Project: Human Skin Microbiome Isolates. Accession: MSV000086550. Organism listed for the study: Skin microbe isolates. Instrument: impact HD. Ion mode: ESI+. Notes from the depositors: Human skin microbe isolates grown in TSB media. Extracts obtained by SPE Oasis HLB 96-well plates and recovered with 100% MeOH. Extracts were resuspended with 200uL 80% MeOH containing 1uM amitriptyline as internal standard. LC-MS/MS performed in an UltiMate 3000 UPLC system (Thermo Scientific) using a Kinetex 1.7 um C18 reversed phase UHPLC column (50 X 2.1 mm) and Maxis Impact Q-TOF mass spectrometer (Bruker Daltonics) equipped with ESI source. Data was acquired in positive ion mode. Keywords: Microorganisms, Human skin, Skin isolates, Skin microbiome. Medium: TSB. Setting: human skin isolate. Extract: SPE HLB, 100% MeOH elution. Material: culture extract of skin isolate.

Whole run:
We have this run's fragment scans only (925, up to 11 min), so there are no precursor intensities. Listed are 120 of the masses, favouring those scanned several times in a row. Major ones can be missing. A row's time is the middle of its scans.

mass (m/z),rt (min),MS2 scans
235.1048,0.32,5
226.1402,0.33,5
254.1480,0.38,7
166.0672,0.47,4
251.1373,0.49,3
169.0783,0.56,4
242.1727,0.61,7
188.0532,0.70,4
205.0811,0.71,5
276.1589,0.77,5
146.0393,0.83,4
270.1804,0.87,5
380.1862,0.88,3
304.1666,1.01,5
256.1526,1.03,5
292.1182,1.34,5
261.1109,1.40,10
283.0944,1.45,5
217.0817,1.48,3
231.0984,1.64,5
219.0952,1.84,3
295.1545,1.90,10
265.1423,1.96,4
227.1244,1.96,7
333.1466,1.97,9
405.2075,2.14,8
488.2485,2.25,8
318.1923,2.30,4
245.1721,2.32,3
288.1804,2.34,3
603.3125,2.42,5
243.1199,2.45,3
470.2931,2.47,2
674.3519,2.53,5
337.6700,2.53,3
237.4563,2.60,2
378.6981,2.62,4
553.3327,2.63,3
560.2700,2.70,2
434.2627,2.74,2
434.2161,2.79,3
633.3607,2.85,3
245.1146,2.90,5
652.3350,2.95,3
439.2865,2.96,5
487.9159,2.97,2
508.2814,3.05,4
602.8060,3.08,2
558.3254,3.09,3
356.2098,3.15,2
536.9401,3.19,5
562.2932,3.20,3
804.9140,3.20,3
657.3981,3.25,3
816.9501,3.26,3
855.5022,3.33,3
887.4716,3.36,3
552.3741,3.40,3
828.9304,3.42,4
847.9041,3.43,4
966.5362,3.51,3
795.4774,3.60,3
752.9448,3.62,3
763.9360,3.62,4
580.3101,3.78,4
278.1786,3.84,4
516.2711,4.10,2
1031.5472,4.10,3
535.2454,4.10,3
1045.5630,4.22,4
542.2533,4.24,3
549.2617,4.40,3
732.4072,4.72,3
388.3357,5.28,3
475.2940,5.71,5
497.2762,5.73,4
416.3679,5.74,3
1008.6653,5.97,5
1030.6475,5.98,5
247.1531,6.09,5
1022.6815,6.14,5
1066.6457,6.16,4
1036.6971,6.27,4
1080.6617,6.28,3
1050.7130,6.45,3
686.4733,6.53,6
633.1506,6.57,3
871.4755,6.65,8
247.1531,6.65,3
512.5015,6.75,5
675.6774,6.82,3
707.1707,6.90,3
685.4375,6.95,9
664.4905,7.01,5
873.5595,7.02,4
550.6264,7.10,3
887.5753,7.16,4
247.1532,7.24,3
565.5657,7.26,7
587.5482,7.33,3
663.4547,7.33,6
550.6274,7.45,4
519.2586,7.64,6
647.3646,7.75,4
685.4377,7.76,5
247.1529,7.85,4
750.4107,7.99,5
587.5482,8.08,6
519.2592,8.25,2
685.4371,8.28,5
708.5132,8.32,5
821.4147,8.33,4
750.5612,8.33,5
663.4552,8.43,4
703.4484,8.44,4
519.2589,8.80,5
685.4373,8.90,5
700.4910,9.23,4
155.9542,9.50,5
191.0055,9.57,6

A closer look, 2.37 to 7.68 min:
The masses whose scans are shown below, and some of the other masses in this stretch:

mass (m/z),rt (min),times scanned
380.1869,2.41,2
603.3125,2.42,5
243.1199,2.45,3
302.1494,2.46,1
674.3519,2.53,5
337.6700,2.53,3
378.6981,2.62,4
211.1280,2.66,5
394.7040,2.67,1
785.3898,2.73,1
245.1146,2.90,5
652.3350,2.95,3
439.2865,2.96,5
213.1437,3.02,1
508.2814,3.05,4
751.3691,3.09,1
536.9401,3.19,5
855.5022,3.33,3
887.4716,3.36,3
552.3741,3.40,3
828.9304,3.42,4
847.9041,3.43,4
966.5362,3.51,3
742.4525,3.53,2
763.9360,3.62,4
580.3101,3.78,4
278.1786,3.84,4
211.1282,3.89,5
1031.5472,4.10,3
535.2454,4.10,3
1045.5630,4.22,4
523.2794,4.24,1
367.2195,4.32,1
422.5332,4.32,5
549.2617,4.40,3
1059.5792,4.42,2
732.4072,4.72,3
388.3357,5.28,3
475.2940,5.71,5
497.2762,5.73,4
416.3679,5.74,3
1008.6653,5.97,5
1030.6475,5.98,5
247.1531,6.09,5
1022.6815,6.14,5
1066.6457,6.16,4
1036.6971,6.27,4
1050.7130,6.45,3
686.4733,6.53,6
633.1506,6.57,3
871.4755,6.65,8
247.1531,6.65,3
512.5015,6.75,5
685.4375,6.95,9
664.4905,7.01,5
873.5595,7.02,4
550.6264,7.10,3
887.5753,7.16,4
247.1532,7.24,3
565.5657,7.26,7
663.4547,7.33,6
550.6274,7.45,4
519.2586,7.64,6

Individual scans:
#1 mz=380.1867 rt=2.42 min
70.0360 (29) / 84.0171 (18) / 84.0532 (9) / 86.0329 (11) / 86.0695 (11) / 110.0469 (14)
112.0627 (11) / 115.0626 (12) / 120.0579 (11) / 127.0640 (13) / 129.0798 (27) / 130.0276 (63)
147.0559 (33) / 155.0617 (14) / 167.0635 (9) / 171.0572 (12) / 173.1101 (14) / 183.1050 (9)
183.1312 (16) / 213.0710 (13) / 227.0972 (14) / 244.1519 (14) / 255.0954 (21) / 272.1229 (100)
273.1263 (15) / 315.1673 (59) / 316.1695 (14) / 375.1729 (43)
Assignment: Unassigned.

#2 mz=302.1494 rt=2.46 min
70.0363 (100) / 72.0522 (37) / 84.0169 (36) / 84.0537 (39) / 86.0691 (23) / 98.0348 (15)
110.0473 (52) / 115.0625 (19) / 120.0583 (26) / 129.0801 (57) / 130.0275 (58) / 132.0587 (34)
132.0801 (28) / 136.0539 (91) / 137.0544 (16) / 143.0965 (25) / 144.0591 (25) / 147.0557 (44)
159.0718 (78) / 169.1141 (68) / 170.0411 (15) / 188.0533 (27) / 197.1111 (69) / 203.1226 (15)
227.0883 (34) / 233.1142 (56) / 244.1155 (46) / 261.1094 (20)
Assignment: By mass alone: 98.0348 C3H4N3O+.

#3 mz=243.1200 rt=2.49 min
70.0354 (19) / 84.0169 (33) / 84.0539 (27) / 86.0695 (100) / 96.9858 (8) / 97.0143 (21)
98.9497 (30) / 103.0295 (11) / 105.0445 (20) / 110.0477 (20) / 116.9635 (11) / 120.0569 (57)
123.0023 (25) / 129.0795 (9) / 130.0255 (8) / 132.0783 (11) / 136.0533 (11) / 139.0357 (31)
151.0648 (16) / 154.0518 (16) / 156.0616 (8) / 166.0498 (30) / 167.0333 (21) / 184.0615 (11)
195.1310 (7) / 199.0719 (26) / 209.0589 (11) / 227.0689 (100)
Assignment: By mass alone: 105.0445 C6H5N2+.

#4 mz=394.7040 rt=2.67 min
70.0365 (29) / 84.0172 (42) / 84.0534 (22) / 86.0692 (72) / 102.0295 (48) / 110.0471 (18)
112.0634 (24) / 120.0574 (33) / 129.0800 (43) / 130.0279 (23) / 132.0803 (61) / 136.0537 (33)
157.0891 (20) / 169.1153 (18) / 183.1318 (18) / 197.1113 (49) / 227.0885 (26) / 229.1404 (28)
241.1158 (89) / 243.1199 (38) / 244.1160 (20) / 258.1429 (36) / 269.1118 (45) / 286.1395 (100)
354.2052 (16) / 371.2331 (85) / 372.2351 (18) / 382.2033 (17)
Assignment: By mass alone: 132.0803 C9H10N+.

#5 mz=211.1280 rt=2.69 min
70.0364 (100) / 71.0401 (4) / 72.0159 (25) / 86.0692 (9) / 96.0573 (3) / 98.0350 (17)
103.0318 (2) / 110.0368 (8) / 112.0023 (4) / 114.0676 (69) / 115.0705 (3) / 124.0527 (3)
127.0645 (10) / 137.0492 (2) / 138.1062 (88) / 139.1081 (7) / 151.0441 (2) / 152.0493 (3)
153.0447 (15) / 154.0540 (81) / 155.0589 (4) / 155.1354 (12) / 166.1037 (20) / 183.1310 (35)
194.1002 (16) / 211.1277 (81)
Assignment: Losses from the precursor: NH3 to 194.1002.

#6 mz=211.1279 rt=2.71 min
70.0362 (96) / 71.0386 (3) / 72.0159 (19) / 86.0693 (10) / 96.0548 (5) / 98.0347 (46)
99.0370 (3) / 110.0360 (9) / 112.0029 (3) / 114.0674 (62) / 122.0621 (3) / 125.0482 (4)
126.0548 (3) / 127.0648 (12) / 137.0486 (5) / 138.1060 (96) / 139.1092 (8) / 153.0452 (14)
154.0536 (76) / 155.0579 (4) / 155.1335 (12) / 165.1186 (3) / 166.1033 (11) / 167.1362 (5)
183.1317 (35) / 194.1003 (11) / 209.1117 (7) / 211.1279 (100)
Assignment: Losses from the precursor: NH3 to 194.1003, CO to 183.1317.

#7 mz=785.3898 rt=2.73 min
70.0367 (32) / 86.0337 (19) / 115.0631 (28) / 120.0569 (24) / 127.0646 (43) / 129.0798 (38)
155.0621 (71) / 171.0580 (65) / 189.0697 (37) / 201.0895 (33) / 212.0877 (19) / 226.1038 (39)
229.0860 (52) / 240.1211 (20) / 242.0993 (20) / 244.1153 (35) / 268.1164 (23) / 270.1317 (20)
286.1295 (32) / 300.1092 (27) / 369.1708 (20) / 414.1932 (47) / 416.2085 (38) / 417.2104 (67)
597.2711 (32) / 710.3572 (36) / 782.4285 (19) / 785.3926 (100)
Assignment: Losses from the precursor: C2H5NO2 to 710.3572.

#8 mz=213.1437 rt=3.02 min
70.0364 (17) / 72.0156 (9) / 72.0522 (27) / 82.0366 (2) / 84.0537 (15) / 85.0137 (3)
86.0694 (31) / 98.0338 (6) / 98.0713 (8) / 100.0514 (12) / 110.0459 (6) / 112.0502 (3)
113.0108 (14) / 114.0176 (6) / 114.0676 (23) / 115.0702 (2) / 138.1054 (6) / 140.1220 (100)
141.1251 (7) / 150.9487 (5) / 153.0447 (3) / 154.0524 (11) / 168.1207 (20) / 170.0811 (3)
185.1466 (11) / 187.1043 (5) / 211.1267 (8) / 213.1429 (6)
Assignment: Losses from the precursor: CH3NO to 168.1207.

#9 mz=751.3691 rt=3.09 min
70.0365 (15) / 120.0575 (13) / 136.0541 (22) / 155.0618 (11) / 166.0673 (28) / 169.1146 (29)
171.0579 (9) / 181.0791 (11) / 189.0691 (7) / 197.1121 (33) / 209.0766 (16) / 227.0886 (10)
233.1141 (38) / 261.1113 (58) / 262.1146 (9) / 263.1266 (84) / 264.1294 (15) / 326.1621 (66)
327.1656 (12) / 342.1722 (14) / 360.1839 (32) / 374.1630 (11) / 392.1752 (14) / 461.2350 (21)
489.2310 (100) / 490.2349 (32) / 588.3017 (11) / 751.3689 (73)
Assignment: Ion formula probably C38H51N6O10+. The call may need more than this one scan. Confidence 0.53.
Candidates for C38H50N6O10 [M+H]+, with the chance of each:
- CC(C)C(NC(=O)C1CCCN1C(=O)C(N)Cc1ccc(O)cc1)C(=O)NC(CCC(=O)O)C(=O)N1CCCC1C(=O)NC(Cc1ccccc1)C(=O)O: 0.35
- none of these: 0.65
Fragment ions:
- 189.0691 C15H9+
- 209.0766 C6H13N2O6+
- 227.0886 C7H11N6O3+
- 261.1113 C15H17O4+
- 263.1266 C13H17N3O3+•
- 326.1621 C17H20N5O2+
- 342.1722 C21H20N5+
- 392.1752 C26H22N3O+
- 461.2350 C18H33N6O8+
- 489.2310 C19H33N6O9+
- 588.3017 C29H42N5O8+
- 751.3689 precursor

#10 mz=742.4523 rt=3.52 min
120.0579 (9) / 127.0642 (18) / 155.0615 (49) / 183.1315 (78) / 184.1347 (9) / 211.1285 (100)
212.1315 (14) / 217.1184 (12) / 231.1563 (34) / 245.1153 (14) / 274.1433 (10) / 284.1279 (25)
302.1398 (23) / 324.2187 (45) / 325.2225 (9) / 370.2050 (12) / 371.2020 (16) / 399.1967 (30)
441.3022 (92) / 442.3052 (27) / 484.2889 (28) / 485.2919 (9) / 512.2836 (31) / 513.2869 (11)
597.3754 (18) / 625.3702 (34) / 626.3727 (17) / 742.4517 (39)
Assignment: Ion formula probably C38H60N7O8+. The call may need more than this one scan. Confidence 0.52.
Candidates for C38H59N7O8 [M+H]+, with the chance of each:
- CCC(C)C(NC(=O)C(NC(=O)C1CCCN1C(=O)C(Cc1ccccc1)NC(=O)C1CCCN1C(=O)CN)C(C)CC)C(=O)NC(C(=O)O)C(C)C: 0.11
- CCC(C)C(NC(=O)C1CCCN1C(=O)C(Cc1ccccc1)NC(=O)C1CCCN1C(=O)CN)C(=O)NC(CC(C)C)C(=O)NC(C(=O)O)C(C)C: 0.06
- none of these: 0.83
Fragment ions:
- 211.1285 C7H19N2O5+
- 217.1184 C9H17N2O4+
- 231.1563 C8H19N6O2+
- 245.1153 C11H13N6O+
- 274.1433 C16H20NO3+
- 284.1279 C17H18NO3+
- 302.1398 C18H16N5+
- 324.2187 C19H26N5+
- 370.2050 C11H28N7O7+
- 399.1967 C27H27O3+
- 512.2836 C22H38N7O7+
- 597.3754 C32H49N6O5+
- 625.3702 C33H49N6O6+
- 742.4517 precursor

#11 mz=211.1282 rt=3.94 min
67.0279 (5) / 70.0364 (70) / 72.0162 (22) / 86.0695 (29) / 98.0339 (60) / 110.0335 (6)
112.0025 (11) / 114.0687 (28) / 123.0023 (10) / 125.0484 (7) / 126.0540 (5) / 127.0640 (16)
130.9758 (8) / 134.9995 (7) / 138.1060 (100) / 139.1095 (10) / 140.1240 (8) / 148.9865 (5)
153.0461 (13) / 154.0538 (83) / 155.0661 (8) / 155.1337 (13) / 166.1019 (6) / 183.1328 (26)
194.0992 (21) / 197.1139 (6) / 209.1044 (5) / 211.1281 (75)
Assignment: Losses from the precursor: CO to 183.1328.

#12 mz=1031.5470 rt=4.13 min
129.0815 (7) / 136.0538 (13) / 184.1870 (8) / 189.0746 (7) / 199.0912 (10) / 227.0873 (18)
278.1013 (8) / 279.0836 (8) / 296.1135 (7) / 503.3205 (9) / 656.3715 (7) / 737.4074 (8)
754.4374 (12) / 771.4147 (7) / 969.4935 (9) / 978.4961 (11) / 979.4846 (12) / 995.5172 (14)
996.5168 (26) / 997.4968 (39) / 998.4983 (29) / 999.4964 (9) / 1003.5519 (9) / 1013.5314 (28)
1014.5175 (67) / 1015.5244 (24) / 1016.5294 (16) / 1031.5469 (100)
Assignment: Losses from the precursor: NH3 to 1014.5175, CO to 1003.5519.

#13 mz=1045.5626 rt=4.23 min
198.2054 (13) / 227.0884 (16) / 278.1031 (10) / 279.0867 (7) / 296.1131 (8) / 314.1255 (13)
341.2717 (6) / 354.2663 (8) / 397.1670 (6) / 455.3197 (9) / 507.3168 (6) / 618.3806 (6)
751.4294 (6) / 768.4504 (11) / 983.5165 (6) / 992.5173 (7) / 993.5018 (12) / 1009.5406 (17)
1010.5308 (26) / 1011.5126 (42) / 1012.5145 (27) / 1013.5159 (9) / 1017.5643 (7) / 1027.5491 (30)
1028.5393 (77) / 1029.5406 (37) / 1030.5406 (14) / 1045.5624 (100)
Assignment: Losses from the precursor: H2O to 1027.5491, 2 H2O to 1009.5406.

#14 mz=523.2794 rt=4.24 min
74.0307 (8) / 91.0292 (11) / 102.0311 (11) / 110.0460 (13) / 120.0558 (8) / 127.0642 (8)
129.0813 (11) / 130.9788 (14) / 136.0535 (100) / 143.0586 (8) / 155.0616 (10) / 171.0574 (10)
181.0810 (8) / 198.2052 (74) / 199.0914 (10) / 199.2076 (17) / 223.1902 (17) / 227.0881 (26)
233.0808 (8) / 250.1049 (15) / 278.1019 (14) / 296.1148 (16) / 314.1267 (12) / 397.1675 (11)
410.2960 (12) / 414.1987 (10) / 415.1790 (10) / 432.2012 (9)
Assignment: By mass alone: 91.0292 C5H3N2+.

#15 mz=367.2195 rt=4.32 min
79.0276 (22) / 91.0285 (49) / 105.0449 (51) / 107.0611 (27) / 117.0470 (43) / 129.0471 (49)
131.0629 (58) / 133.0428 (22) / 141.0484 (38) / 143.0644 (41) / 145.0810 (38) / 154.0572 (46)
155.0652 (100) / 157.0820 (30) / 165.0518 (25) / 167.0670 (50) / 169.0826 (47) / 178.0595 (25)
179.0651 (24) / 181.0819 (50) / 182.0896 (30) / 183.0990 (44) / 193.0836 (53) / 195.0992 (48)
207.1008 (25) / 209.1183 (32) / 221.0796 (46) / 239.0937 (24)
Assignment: By mass alone: 105.0449 C6H5N2+, 91.0285 C5H3N2+.

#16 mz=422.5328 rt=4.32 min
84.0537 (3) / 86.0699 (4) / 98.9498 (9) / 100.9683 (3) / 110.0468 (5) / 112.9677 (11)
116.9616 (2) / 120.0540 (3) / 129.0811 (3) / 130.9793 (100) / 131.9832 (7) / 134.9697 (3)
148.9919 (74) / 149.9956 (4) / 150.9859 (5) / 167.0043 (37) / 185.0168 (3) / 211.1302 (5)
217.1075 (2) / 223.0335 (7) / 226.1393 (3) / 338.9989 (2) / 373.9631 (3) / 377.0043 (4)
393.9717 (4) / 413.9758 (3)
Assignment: Likely inorganic or metal-containing ion. Confidence 0.80.

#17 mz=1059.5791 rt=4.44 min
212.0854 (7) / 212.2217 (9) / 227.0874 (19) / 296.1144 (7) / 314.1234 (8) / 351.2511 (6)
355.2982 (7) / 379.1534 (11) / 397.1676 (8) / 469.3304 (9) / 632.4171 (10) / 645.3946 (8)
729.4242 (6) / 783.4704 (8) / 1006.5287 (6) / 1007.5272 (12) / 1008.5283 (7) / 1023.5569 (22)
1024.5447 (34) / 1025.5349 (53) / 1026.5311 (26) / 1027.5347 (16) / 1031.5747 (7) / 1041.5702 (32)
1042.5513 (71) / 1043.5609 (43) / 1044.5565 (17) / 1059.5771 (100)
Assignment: Losses from the precursor: NH3 to 1042.5513, 2 H2O to 1023.5569.

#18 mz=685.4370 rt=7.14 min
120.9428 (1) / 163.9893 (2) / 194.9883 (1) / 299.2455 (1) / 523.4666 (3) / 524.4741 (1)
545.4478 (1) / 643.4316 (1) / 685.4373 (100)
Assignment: Composition C42H63NaO4P+; not identified further. Another ion of the same compound would help confirm this.

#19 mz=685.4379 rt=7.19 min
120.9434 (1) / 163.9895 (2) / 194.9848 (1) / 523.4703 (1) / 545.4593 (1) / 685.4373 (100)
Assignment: Ion formula probably C37H67O7P2+. This scan alone may not settle the call.

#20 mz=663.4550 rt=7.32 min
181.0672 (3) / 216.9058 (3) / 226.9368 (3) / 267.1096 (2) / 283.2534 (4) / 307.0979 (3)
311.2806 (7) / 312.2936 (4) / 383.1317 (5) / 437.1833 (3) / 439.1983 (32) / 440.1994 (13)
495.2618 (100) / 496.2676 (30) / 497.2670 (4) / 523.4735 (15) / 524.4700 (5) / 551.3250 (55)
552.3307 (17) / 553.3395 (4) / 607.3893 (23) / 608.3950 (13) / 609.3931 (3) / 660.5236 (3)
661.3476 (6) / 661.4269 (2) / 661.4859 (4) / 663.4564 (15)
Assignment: Composition C42H64O4P+; not identified further. This scan alone may not settle the call.

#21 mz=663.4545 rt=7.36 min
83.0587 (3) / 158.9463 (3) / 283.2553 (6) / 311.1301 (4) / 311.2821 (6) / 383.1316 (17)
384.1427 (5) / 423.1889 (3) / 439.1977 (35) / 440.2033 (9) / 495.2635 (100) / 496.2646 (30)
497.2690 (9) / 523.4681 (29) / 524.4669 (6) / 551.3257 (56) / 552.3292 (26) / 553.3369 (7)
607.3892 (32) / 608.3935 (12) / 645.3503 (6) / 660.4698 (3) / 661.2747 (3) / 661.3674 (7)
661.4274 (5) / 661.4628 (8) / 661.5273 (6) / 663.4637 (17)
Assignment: Composition C42H64O4P+; not identified further. This scan alone may not settle the call.

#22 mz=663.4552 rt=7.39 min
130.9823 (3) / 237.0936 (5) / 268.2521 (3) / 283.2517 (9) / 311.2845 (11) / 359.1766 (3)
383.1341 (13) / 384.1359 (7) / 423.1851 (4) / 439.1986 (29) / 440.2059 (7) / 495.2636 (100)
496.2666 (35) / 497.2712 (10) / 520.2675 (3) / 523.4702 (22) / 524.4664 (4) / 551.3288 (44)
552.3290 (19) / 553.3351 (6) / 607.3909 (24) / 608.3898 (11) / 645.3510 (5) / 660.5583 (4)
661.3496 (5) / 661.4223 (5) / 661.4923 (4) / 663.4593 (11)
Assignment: Composition C42H64O4P+; not identified further. This scan alone may not settle the call.

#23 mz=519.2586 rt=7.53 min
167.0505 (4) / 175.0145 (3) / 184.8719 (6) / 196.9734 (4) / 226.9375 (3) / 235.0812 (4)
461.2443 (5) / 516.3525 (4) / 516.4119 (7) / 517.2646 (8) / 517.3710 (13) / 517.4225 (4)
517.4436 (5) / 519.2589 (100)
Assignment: Ion formula probably C27H34F3N4O3+. This scan alone may not settle the call.

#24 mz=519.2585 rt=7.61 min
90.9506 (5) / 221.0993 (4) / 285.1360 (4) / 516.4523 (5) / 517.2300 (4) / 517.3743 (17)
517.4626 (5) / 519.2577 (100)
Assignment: Ion formula probably C27H34F3N4O3+. This scan alone may not settle the call.

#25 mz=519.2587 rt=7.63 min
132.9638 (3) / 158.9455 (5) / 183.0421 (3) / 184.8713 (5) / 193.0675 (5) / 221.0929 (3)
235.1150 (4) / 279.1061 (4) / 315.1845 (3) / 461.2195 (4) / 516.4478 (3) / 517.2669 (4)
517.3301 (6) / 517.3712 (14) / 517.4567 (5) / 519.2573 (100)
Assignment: Ion formula probably C27H34F3N4O3+. This scan alone may not settle the call.

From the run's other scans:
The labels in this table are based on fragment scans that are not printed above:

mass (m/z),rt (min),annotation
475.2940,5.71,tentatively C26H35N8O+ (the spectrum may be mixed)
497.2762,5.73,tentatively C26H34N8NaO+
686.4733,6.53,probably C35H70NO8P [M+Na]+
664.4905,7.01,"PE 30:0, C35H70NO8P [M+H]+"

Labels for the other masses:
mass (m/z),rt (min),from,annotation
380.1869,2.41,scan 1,unknown
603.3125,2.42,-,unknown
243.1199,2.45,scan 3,unknown
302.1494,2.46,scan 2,unknown
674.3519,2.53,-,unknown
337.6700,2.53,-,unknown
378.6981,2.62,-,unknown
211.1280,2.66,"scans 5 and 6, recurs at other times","unknown (perhaps background, or a peak's tail)"
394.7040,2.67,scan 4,unknown
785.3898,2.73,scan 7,unknown
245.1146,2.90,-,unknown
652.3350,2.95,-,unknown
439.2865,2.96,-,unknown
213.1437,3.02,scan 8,unknown
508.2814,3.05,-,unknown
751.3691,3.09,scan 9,tentatively C38H51N6O10+
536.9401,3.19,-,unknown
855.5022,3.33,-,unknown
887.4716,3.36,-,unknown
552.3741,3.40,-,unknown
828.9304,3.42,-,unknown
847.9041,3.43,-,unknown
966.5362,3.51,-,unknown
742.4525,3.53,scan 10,tentatively C38H60N7O8+
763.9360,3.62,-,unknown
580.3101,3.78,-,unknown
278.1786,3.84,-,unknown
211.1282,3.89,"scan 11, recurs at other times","unknown (perhaps background, or a peak's tail)"
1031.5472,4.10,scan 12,unknown
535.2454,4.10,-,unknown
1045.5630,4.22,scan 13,unknown
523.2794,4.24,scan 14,unknown
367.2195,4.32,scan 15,unknown
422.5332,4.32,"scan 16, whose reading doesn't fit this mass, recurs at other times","unknown (perhaps background, or a peak's tail)"
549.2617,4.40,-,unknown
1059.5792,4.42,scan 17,unknown
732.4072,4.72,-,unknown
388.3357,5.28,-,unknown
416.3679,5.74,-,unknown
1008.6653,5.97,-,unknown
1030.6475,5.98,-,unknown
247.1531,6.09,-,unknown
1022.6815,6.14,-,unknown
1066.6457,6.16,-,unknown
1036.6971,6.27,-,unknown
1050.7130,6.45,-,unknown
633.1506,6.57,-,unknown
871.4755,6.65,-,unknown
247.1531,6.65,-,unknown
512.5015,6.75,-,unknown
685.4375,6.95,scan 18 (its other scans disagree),probably C42H63NaO4P+
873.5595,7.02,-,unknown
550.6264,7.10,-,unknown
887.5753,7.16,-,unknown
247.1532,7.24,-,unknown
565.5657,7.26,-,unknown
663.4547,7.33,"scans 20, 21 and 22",probably C42H64O4P+
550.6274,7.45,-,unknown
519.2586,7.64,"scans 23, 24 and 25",tentatively C27H34F3N4O3+